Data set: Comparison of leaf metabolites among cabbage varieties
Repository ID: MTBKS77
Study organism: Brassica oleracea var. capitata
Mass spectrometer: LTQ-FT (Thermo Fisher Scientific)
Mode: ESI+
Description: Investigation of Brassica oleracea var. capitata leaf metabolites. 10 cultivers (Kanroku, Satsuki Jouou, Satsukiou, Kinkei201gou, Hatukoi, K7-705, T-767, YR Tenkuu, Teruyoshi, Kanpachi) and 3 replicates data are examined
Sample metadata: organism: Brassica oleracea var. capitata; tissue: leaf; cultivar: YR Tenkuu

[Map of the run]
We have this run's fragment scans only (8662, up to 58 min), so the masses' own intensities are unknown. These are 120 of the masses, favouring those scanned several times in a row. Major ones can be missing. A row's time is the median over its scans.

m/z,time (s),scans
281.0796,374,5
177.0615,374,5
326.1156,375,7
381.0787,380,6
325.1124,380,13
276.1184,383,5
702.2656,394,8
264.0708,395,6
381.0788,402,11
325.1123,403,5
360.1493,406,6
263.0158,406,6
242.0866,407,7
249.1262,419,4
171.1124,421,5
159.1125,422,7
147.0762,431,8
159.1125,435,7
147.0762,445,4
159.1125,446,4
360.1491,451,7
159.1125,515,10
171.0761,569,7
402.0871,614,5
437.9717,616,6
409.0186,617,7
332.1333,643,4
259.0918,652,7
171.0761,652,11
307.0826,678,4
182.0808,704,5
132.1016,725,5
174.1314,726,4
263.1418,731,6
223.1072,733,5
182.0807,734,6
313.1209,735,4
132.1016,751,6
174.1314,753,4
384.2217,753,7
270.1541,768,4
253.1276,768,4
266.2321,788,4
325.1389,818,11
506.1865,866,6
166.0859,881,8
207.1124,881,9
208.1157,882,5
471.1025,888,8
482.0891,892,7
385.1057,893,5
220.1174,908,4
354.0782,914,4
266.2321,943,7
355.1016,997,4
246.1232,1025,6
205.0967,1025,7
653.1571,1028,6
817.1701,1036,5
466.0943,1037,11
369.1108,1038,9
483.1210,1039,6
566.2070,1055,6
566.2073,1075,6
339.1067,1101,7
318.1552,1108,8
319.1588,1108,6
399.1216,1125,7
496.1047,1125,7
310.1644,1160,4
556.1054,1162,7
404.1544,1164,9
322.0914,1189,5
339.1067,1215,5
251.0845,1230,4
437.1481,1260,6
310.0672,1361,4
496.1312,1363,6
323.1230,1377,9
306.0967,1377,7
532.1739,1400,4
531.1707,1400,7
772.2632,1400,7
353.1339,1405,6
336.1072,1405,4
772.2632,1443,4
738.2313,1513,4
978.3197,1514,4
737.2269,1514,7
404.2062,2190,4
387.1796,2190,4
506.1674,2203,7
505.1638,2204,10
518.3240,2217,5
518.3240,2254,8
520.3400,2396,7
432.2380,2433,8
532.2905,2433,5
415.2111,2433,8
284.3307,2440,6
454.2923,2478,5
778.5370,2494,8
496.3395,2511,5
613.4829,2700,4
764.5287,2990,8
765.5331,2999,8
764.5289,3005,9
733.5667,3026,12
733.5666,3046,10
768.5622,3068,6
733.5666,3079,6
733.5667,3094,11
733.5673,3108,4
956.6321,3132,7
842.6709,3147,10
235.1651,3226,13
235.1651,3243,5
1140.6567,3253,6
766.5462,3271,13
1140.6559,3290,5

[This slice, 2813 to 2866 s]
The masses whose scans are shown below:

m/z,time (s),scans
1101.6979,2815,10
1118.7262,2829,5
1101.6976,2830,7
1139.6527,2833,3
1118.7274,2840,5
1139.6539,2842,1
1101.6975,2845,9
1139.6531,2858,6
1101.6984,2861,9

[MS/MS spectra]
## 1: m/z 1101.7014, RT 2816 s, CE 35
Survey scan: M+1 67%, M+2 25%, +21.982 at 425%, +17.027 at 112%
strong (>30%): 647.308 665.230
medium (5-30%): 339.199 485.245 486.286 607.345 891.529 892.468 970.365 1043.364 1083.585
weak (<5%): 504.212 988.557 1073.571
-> Tentatively Aureobasidin A, CCC(C)C1NC(=O)C2CCCN2C(=O)C(Cc2ccccc2)N(C)C(=O)C(Cc2ccccc2)NC(=O)C(C(C)C)N(C)C(=O)C(C(C)CC)OC(=O)C(C(C)(C)O)N(C)C(=O)C(CC(C)C)NC(=O)C(C(C)C)N(C)C1=O or a related isomer (C60H92N8O11, [M+H]+). This scan alone may not settle the call. Confidence 0.52.
Fragment ions: 665.230 C30H33N8O10+

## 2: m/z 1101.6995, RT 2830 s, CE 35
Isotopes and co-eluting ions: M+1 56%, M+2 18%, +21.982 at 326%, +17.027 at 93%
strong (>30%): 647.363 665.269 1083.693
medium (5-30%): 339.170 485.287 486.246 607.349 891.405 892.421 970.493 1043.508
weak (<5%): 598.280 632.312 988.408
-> Tentatively Aureobasidin A, CCC(C)C1NC(=O)C2CCCN2C(=O)C(Cc2ccccc2)N(C)C(=O)C(Cc2ccccc2)NC(=O)C(C(C)C)N(C)C(=O)C(C(C)CC)OC(=O)C(C(C)(C)O)N(C)C(=O)C(CC(C)C)NC(=O)C(C(C)C)N(C)C1=O or a related isomer (C60H92N8O11, [M+H]+). This scan alone may not settle the call. Confidence 0.52.
Fragment ions: 1083.693 C60H91N8O10+ (loss of H2O)

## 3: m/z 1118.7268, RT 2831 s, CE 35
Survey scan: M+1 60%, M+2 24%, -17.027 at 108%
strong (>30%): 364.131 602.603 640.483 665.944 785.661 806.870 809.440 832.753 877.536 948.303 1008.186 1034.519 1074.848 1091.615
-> Ion formula probably C60H96N9O11+. Another ion of the same compound would help confirm this. Some main peaks are unassigned, so the spectrum may be mixed.

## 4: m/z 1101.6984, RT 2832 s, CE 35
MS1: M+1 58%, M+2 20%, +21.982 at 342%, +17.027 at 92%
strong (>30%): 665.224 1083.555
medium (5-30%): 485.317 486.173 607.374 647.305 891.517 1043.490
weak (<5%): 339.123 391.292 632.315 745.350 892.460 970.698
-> Tentatively Aureobasidin A, CCC(C)C1NC(=O)C2CCCN2C(=O)C(Cc2ccccc2)N(C)C(=O)C(Cc2ccccc2)NC(=O)C(C(C)C)N(C)C(=O)C(C(C)CC)OC(=O)C(C(C)(C)O)N(C)C(=O)C(CC(C)C)NC(=O)C(C(C)C)N(C)C1=O or a related isomer (C60H92N8O11, [M+H]+). This scan alone may not settle the call. Confidence 0.52.
Fragment ions: 665.224 C31H33N6O11+; 970.698 C58H92N5O7+ (loss of C2HN3O4)

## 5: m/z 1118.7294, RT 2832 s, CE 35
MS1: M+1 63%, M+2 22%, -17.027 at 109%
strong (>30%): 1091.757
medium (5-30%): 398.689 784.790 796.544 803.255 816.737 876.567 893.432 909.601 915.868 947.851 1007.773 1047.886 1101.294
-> Ion formula probably C60H96N9O11+. Another ion of the same compound would help confirm this. Some main peaks are unassigned, so the spectrum may be mixed.

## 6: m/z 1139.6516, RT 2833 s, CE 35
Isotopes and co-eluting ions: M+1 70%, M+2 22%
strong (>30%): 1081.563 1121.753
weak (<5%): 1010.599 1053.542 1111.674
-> Likely Aureobasidin A, CCC(C)C1NC(=O)C2CCCN2C(=O)C(Cc2ccccc2)N(C)C(=O)C(Cc2ccccc2)NC(=O)C(C(C)C)N(C)C(=O)C(C(C)CC)OC(=O)C(C(C)(C)O)N(C)C(=O)C(CC(C)C)NC(=O)C(C(C)C)N(C)C1=O or a close isomer (C60H92N8O11, [M+K]+). Another ion of the same compound would help confirm this. Confidence 0.79.
Fragment ions: 1081.563 C56H82KN8O11+ (loss of C4H10)

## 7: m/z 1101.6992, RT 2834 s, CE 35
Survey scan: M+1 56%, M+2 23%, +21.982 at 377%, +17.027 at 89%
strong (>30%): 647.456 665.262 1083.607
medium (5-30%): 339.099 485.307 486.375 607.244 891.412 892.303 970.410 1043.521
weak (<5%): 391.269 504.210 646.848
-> Tentatively Aureobasidin A, CCC(C)C1NC(=O)C2CCCN2C(=O)C(Cc2ccccc2)N(C)C(=O)C(Cc2ccccc2)NC(=O)C(C(C)C)N(C)C(=O)C(C(C)CC)OC(=O)C(C(C)(C)O)N(C)C(=O)C(CC(C)C)NC(=O)C(C(C)C)N(C)C1=O or a related isomer (C60H92N8O11, [M+H]+). This scan alone may not settle the call. Confidence 0.52.

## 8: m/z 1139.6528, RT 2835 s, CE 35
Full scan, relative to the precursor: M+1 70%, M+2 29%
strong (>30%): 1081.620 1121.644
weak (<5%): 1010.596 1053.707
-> Ion formula probably C60H92KN8O11+. Another ion of the same compound would help confirm this.

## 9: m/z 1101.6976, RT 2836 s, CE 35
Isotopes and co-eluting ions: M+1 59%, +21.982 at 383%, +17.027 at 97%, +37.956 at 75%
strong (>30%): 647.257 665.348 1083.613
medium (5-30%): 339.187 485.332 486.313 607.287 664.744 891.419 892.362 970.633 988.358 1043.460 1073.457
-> Tentatively Aureobasidin A, CCC(C)C1NC(=O)C2CCCN2C(=O)C(Cc2ccccc2)N(C)C(=O)C(Cc2ccccc2)NC(=O)C(C(C)C)N(C)C(=O)C(C(C)CC)OC(=O)C(C(C)(C)O)N(C)C(=O)C(CC(C)C)NC(=O)C(C(C)C)N(C)C1=O or a related isomer (C60H92N8O11, [M+H]+). This scan alone may not settle the call. Confidence 0.52.

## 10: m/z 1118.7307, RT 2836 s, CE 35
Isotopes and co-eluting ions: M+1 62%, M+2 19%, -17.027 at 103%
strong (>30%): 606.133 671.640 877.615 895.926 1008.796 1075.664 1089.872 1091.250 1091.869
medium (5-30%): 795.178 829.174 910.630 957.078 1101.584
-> Ion formula probably C60H96N9O11+. Another ion of the same compound would help confirm this. Some main peaks are unassigned, so the spectrum may be mixed.

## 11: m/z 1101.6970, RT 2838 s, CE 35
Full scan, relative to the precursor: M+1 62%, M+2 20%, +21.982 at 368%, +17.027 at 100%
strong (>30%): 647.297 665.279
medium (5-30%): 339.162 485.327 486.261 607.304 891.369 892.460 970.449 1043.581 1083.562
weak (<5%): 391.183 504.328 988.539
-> Tentatively Aureobasidin A, CCC(C)C1NC(=O)C2CCCN2C(=O)C(Cc2ccccc2)N(C)C(=O)C(Cc2ccccc2)NC(=O)C(C(C)C)N(C)C(=O)C(C(C)CC)OC(=O)C(C(C)(C)O)N(C)C(=O)C(CC(C)C)NC(=O)C(C(C)C)N(C)C1=O or a related isomer (C60H92N8O11, [M+H]+). Confidence 0.56.
Fragment ions: 665.279 C34H41N4O10+

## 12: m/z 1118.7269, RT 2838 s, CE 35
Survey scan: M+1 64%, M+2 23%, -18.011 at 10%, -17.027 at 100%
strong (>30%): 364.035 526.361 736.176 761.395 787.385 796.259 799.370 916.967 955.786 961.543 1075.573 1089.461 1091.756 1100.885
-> Ion formula probably C60H96N9O11+. Another ion of the same compound would help confirm this. Some main peaks are unassigned, so the spectrum may be mixed.

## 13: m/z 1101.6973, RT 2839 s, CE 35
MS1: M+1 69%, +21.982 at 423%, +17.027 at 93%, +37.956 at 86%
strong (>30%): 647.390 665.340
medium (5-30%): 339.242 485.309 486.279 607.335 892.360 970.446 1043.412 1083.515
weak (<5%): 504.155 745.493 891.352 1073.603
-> Tentatively Aureobasidin A, CCC(C)C1NC(=O)C2CCCN2C(=O)C(Cc2ccccc2)N(C)C(=O)C(Cc2ccccc2)NC(=O)C(C(C)C)N(C)C(=O)C(C(C)CC)OC(=O)C(C(C)(C)O)N(C)C(=O)C(CC(C)C)NC(=O)C(C(C)C)N(C)C1=O or a related isomer (C60H92N8O11, [M+H]+). Confidence 0.56.

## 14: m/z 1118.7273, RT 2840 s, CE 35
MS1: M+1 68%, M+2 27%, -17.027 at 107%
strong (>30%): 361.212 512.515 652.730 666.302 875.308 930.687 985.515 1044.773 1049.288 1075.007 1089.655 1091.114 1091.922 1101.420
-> Ion formula probably C60H96N9O11+. Another ion of the same compound would help confirm this. Some main peaks are unassigned, so the spectrum may be mixed.

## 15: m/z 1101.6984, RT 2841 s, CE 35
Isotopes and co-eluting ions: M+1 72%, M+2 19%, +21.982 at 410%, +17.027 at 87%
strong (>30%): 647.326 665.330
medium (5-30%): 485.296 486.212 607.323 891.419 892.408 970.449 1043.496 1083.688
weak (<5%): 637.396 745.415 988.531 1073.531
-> Tentatively Aureobasidin A, CCC(C)C1NC(=O)C2CCCN2C(=O)C(Cc2ccccc2)N(C)C(=O)C(Cc2ccccc2)NC(=O)C(C(C)C)N(C)C(=O)C(C(C)CC)OC(=O)C(C(C)(C)O)N(C)C(=O)C(CC(C)C)NC(=O)C(C(C)C)N(C)C1=O or a related isomer (C60H92N8O11, [M+H]+). This scan alone may not settle the call. Confidence 0.52.
Fragment ions: 1083.688 C60H91N8O10+ (loss of H2O)

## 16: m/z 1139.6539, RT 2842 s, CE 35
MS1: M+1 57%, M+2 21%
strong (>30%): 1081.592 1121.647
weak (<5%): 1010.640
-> Likely Aureobasidin A, CCC(C)C1NC(=O)C2CCCN2C(=O)C(Cc2ccccc2)N(C)C(=O)C(Cc2ccccc2)NC(=O)C(C(C)C)N(C)C(=O)C(C(C)CC)OC(=O)C(C(C)(C)O)N(C)C(=O)C(CC(C)C)NC(=O)C(C(C)C)N(C)C1=O or a close isomer (C60H92N8O11, [M+K]+). Another ion of the same compound would help confirm this. Confidence 0.77.
Fragment ions: 1081.592 C58H86KN6O11+ (loss of C2H6N2); 1121.647 C60H90KN8O10+ (loss of H2O)

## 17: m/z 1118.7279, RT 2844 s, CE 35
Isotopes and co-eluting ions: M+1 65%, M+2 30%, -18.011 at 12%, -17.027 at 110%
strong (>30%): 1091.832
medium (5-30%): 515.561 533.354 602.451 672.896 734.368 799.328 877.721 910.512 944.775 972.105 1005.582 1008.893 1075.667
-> Ion formula probably C60H96N9O11+. Another ion of the same compound would help confirm this. Some main peaks are unassigned, so the spectrum may be mixed.

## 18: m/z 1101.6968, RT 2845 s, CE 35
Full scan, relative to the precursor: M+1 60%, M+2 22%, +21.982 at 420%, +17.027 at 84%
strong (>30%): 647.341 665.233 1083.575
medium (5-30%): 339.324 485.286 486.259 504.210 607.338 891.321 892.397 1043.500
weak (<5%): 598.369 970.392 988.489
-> Tentatively Aureobasidin A, CCC(C)C1NC(=O)C2CCCN2C(=O)C(Cc2ccccc2)N(C)C(=O)C(Cc2ccccc2)NC(=O)C(C(C)C)N(C)C(=O)C(C(C)CC)OC(=O)C(C(C)(C)O)N(C)C(=O)C(CC(C)C)NC(=O)C(C(C)C)N(C)C1=O or a related isomer (C60H92N8O11, [M+H]+). Confidence 0.52. Likely class: Peptidomimetics. This scan alone may not settle the call.
Fragment ions: 665.233 C30H33N8O10+

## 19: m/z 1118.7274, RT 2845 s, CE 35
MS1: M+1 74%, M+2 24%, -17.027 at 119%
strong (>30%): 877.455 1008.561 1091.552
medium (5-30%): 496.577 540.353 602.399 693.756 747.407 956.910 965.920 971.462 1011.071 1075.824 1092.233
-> The ion is C60H96N9O11+. Another ion of the same compound would help confirm this. Some main peaks are unassigned, so the spectrum may be mixed.

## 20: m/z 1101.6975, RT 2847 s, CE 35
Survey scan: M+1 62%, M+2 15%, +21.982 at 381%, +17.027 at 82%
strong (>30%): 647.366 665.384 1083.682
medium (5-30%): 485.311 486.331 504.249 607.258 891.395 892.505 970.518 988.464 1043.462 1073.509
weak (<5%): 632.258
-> Tentatively Aureobasidin A, CCC(C)C1NC(=O)C2CCCN2C(=O)C(Cc2ccccc2)N(C)C(=O)C(Cc2ccccc2)NC(=O)C(C(C)C)N(C)C(=O)C(C(C)CC)OC(=O)C(C(C)(C)O)N(C)C(=O)C(CC(C)C)NC(=O)C(C(C)C)N(C)C1=O or a related isomer (C60H92N8O11, [M+H]+). Confidence 0.56. Likely class: Peptidomimetics.
Fragment ions: 892.505 C48H70N5O11+; 1083.682 C60H91N8O10+ (loss of H2O)

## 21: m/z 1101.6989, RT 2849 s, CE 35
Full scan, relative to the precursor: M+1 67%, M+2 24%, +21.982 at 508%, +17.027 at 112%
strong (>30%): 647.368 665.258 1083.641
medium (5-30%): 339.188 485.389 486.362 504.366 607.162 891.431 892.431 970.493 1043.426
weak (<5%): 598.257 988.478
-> Tentatively Aureobasidin A, CCC(C)C1NC(=O)C2CCCN2C(=O)C(Cc2ccccc2)N(C)C(=O)C(Cc2ccccc2)NC(=O)C(C(C)C)N(C)C(=O)C(C(C)CC)OC(=O)C(C(C)(C)O)N(C)C(=O)C(CC(C)C)NC(=O)C(C(C)C)N(C)C1=O or a related isomer (C60H92N8O11, [M+H]+). This scan alone may not settle the call. Confidence 0.52.
Fragment ions: 607.162 C29H27N4O11+; 665.258 C32H37N6O10+

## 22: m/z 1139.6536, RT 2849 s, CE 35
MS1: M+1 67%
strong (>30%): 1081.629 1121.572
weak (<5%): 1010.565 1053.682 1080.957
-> The ion is C60H92KN8O11+. Another ion of the same compound would help confirm this.

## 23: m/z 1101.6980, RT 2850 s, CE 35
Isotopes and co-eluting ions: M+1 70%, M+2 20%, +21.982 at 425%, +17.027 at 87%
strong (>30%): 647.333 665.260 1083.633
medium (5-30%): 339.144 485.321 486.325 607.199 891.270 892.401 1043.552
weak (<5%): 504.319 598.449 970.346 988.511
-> Tentatively Aureobasidin A, CCC(C)C1NC(=O)C2CCCN2C(=O)C(Cc2ccccc2)N(C)C(=O)C(Cc2ccccc2)NC(=O)C(C(C)C)N(C)C(=O)C(C(C)CC)OC(=O)C(C(C)(C)O)N(C)C(=O)C(CC(C)C)NC(=O)C(C(C)C)N(C)C1=O or a related isomer (C60H92N8O11, [M+H]+). This scan alone may not settle the call. Confidence 0.52.
Fragment ions: 607.199 C30H31N4O10+; 665.260 C32H37N6O10+

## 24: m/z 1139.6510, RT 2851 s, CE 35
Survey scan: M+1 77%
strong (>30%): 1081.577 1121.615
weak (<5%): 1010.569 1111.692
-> Tentatively Aureobasidin A, CCC(C)C1NC(=O)C2CCCN2C(=O)C(Cc2ccccc2)N(C)C(=O)C(Cc2ccccc2)NC(=O)C(C(C)C)N(C)C(=O)C(C(C)CC)OC(=O)C(C(C)(C)O)N(C)C(=O)C(CC(C)C)NC(=O)C(C(C)C)N(C)C1=O or a related isomer (C60H92N8O11, [M+K]+). Confidence 0.51. Likely class: Peptidomimetics. Another ion of the same compound would help confirm this.
Fragment ions: 1081.577 C56H82KN8O11+ (loss of C4H10)

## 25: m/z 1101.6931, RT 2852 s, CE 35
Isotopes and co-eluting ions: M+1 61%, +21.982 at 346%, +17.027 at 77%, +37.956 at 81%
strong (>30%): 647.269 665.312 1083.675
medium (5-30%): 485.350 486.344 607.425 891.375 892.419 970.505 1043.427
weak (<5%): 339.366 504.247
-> Tentatively Aureobasidin A, CCC(C)C1NC(=O)C2CCCN2C(=O)C(Cc2ccccc2)N(C)C(=O)C(Cc2ccccc2)NC(=O)C(C(C)C)N(C)C(=O)C(C(C)CC)OC(=O)C(C(C)(C)O)N(C)C(=O)C(CC(C)C)NC(=O)C(C(C)C)N(C)C1=O or a related isomer (C60H92N8O11, [M+H]+). Confidence 0.52. Likely class: Peptidomimetics. This scan alone may not settle the call.
Fragment ions: 1083.675 C60H91N8O10+ (loss of H2O)

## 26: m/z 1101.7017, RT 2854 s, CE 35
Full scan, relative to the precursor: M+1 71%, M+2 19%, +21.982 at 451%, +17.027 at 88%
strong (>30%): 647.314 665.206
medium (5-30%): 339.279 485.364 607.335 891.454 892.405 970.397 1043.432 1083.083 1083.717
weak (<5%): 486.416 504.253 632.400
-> Tentatively Aureobasidin A, CCC(C)C1NC(=O)C2CCCN2C(=O)C(Cc2ccccc2)N(C)C(=O)C(Cc2ccccc2)NC(=O)C(C(C)C)N(C)C(=O)C(C(C)CC)OC(=O)C(C(C)(C)O)N(C)C(=O)C(CC(C)C)NC(=O)C(C(C)C)N(C)C1=O or a related isomer (C60H92N8O11, [M+H]+). This scan alone may not settle the call. Confidence 0.52.
Fragment ions: 891.454 C45H63N8O11+

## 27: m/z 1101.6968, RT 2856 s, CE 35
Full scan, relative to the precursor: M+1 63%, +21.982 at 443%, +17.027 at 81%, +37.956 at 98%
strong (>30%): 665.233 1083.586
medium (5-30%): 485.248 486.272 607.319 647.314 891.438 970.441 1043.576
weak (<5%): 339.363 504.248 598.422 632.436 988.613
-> Tentatively Aureobasidin A, CCC(C)C1NC(=O)C2CCCN2C(=O)C(Cc2ccccc2)N(C)C(=O)C(Cc2ccccc2)NC(=O)C(C(C)C)N(C)C(=O)C(C(C)CC)OC(=O)C(C(C)(C)O)N(C)C(=O)C(CC(C)C)NC(=O)C(C(C)C)N(C)C1=O or a related isomer (C60H92N8O11, [M+H]+). This scan alone may not settle the call. Confidence 0.52.
Fragment ions: 339.363 C23H47O+; 665.233 C30H33N8O10+

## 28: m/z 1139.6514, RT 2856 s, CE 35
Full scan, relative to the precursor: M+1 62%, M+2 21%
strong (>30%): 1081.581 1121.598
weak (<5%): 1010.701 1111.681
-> Likely Aureobasidin A, CCC(C)C1NC(=O)C2CCCN2C(=O)C(Cc2ccccc2)N(C)C(=O)C(Cc2ccccc2)NC(=O)C(C(C)C)N(C)C(=O)C(C(C)CC)OC(=O)C(C(C)(C)O)N(C)C(=O)C(CC(C)C)NC(=O)C(C(C)C)N(C)C1=O or a close isomer (C60H92N8O11, [M+K]+). Another ion of the same compound would help confirm this. Confidence 0.77.
Fragment ions: 1081.581 C56H82KN8O11+ (loss of C4H10)

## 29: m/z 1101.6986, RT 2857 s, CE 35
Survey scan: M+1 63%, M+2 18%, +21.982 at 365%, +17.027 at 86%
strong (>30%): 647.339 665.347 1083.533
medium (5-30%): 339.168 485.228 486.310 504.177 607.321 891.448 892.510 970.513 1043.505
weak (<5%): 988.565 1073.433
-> Tentatively Aureobasidin A, CCC(C)C1NC(=O)C2CCCN2C(=O)C(Cc2ccccc2)N(C)C(=O)C(Cc2ccccc2)NC(=O)C(C(C)C)N(C)C(=O)C(C(C)CC)OC(=O)C(C(C)(C)O)N(C)C(=O)C(CC(C)C)NC(=O)C(C(C)C)N(C)C1=O or a related isomer (C60H92N8O11, [M+H]+). This scan alone may not settle the call. Confidence 0.52.

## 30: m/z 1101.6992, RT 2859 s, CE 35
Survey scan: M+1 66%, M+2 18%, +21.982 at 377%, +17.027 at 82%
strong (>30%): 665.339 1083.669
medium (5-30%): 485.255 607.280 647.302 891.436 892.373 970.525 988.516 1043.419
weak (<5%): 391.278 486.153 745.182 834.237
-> Tentatively Aureobasidin A, CCC(C)C1NC(=O)C2CCCN2C(=O)C(Cc2ccccc2)N(C)C(=O)C(Cc2ccccc2)NC(=O)C(C(C)C)N(C)C(=O)C(C(C)CC)OC(=O)C(C(C)(C)O)N(C)C(=O)C(CC(C)C)NC(=O)C(C(C)C)N(C)C1=O or a related isomer (C60H92N8O11, [M+H]+). This scan alone may not settle the call. Confidence 0.52.

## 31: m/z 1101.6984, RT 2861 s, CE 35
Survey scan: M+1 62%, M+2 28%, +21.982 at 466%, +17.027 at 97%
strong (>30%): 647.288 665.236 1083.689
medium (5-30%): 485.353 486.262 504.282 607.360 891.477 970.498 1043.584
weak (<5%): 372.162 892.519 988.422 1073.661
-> Tentatively Aureobasidin A, CCC(C)C1NC(=O)C2CCCN2C(=O)C(Cc2ccccc2)N(C)C(=O)C(Cc2ccccc2)NC(=O)C(C(C)C)N(C)C(=O)C(C(C)CC)OC(=O)C(C(C)(C)O)N(C)C(=O)C(CC(C)C)NC(=O)C(C(C)C)N(C)C1=O or a related isomer (C60H92N8O11, [M+H]+). This scan alone may not settle the call. Confidence 0.52.
Fragment ions: 665.236 C30H33N8O10+; 892.519 C47H70N7O10+; 1073.661 C58H89N8O11+ (loss of C2H4); 1083.689 C60H91N8O10+ (loss of H2O)

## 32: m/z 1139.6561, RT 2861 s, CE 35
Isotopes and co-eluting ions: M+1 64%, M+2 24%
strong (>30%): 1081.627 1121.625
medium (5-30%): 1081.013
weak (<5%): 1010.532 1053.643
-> Ion formula probably C60H92KN8O11+. Another ion of the same compound would help confirm this.

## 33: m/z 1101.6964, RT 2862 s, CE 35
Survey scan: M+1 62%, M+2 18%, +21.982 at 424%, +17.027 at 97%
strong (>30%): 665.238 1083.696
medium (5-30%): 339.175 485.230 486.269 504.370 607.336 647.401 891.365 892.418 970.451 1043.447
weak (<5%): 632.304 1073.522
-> Tentatively Aureobasidin A, CCC(C)C1NC(=O)C2CCCN2C(=O)C(Cc2ccccc2)N(C)C(=O)C(Cc2ccccc2)NC(=O)C(C(C)C)N(C)C(=O)C(C(C)CC)OC(=O)C(C(C)(C)O)N(C)C(=O)C(CC(C)C)NC(=O)C(C(C)C)N(C)C1=O or a related isomer (C60H92N8O11, [M+H]+). This scan alone may not settle the call. Confidence 0.52.
Fragment ions: 1083.696 C60H91N8O10+ (loss of H2O)

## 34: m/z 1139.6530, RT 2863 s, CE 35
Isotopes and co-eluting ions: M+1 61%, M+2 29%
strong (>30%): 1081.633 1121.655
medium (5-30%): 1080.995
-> Tentatively Aureobasidin A, CCC(C)C1NC(=O)C2CCCN2C(=O)C(Cc2ccccc2)N(C)C(=O)C(Cc2ccccc2)NC(=O)C(C(C)C)N(C)C(=O)C(C(C)CC)OC(=O)C(C(C)(C)O)N(C)C(=O)C(CC(C)C)NC(=O)C(C(C)C)N(C)C1=O or a related isomer (C60H92N8O11, [M+K]+). Another ion of the same compound would help confirm this. Confidence 0.66.

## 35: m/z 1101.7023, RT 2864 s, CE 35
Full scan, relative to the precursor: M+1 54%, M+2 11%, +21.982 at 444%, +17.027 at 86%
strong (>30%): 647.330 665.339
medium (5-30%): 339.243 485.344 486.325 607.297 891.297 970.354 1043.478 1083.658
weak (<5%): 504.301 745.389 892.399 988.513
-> Tentatively Aureobasidin A, CCC(C)C1NC(=O)C2CCCN2C(=O)C(Cc2ccccc2)N(C)C(=O)C(Cc2ccccc2)NC(=O)C(C(C)C)N(C)C(=O)C(C(C)CC)OC(=O)C(C(C)(C)O)N(C)C(=O)C(CC(C)C)NC(=O)C(C(C)C)N(C)C1=O or a related isomer (C60H92N8O11, [M+H]+). This scan alone may not settle the call. Confidence 0.52.
Fragment ions: 339.243 C22H31N2O+

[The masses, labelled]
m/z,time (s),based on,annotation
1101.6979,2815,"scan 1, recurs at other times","tentatively Aureobasidin A or an isomer, C60H92N8O11 [M+H]+ (perhaps background, or a peak's tail)"
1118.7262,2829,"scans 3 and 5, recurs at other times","tentatively C60H96N9O11+ (the spectrum may be mixed) (perhaps background, or a peak's tail)"
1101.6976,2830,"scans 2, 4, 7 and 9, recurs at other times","tentatively Aureobasidin A or an isomer, C60H92N8O11 [M+H]+ (perhaps background, or a peak's tail)"
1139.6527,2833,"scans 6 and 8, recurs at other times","likely Aureobasidin A or an isomer, C60H92N8O11 [M+K]+ (perhaps background, or a peak's tail)"
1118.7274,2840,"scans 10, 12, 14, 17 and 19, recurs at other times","tentatively C60H96N9O11+ (the spectrum may be mixed) (perhaps background, or a peak's tail)"
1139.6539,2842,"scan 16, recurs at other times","likely Aureobasidin A or an isomer, C60H92N8O11 [M+K]+ (perhaps background, or a peak's tail)"
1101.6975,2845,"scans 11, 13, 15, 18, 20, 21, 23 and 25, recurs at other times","tentatively Aureobasidin A or an isomer, C60H92N8O11 [M+H]+ (perhaps background, or a peak's tail)"
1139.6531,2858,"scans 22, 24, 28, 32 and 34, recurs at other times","likely Aureobasidin A or an isomer, C60H92N8O11 [M+K]+ (perhaps background, or a peak's tail)"
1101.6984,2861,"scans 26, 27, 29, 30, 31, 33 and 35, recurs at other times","tentatively Aureobasidin A or an isomer, C60H92N8O11 [M+H]+ (perhaps background, or a peak's tail)"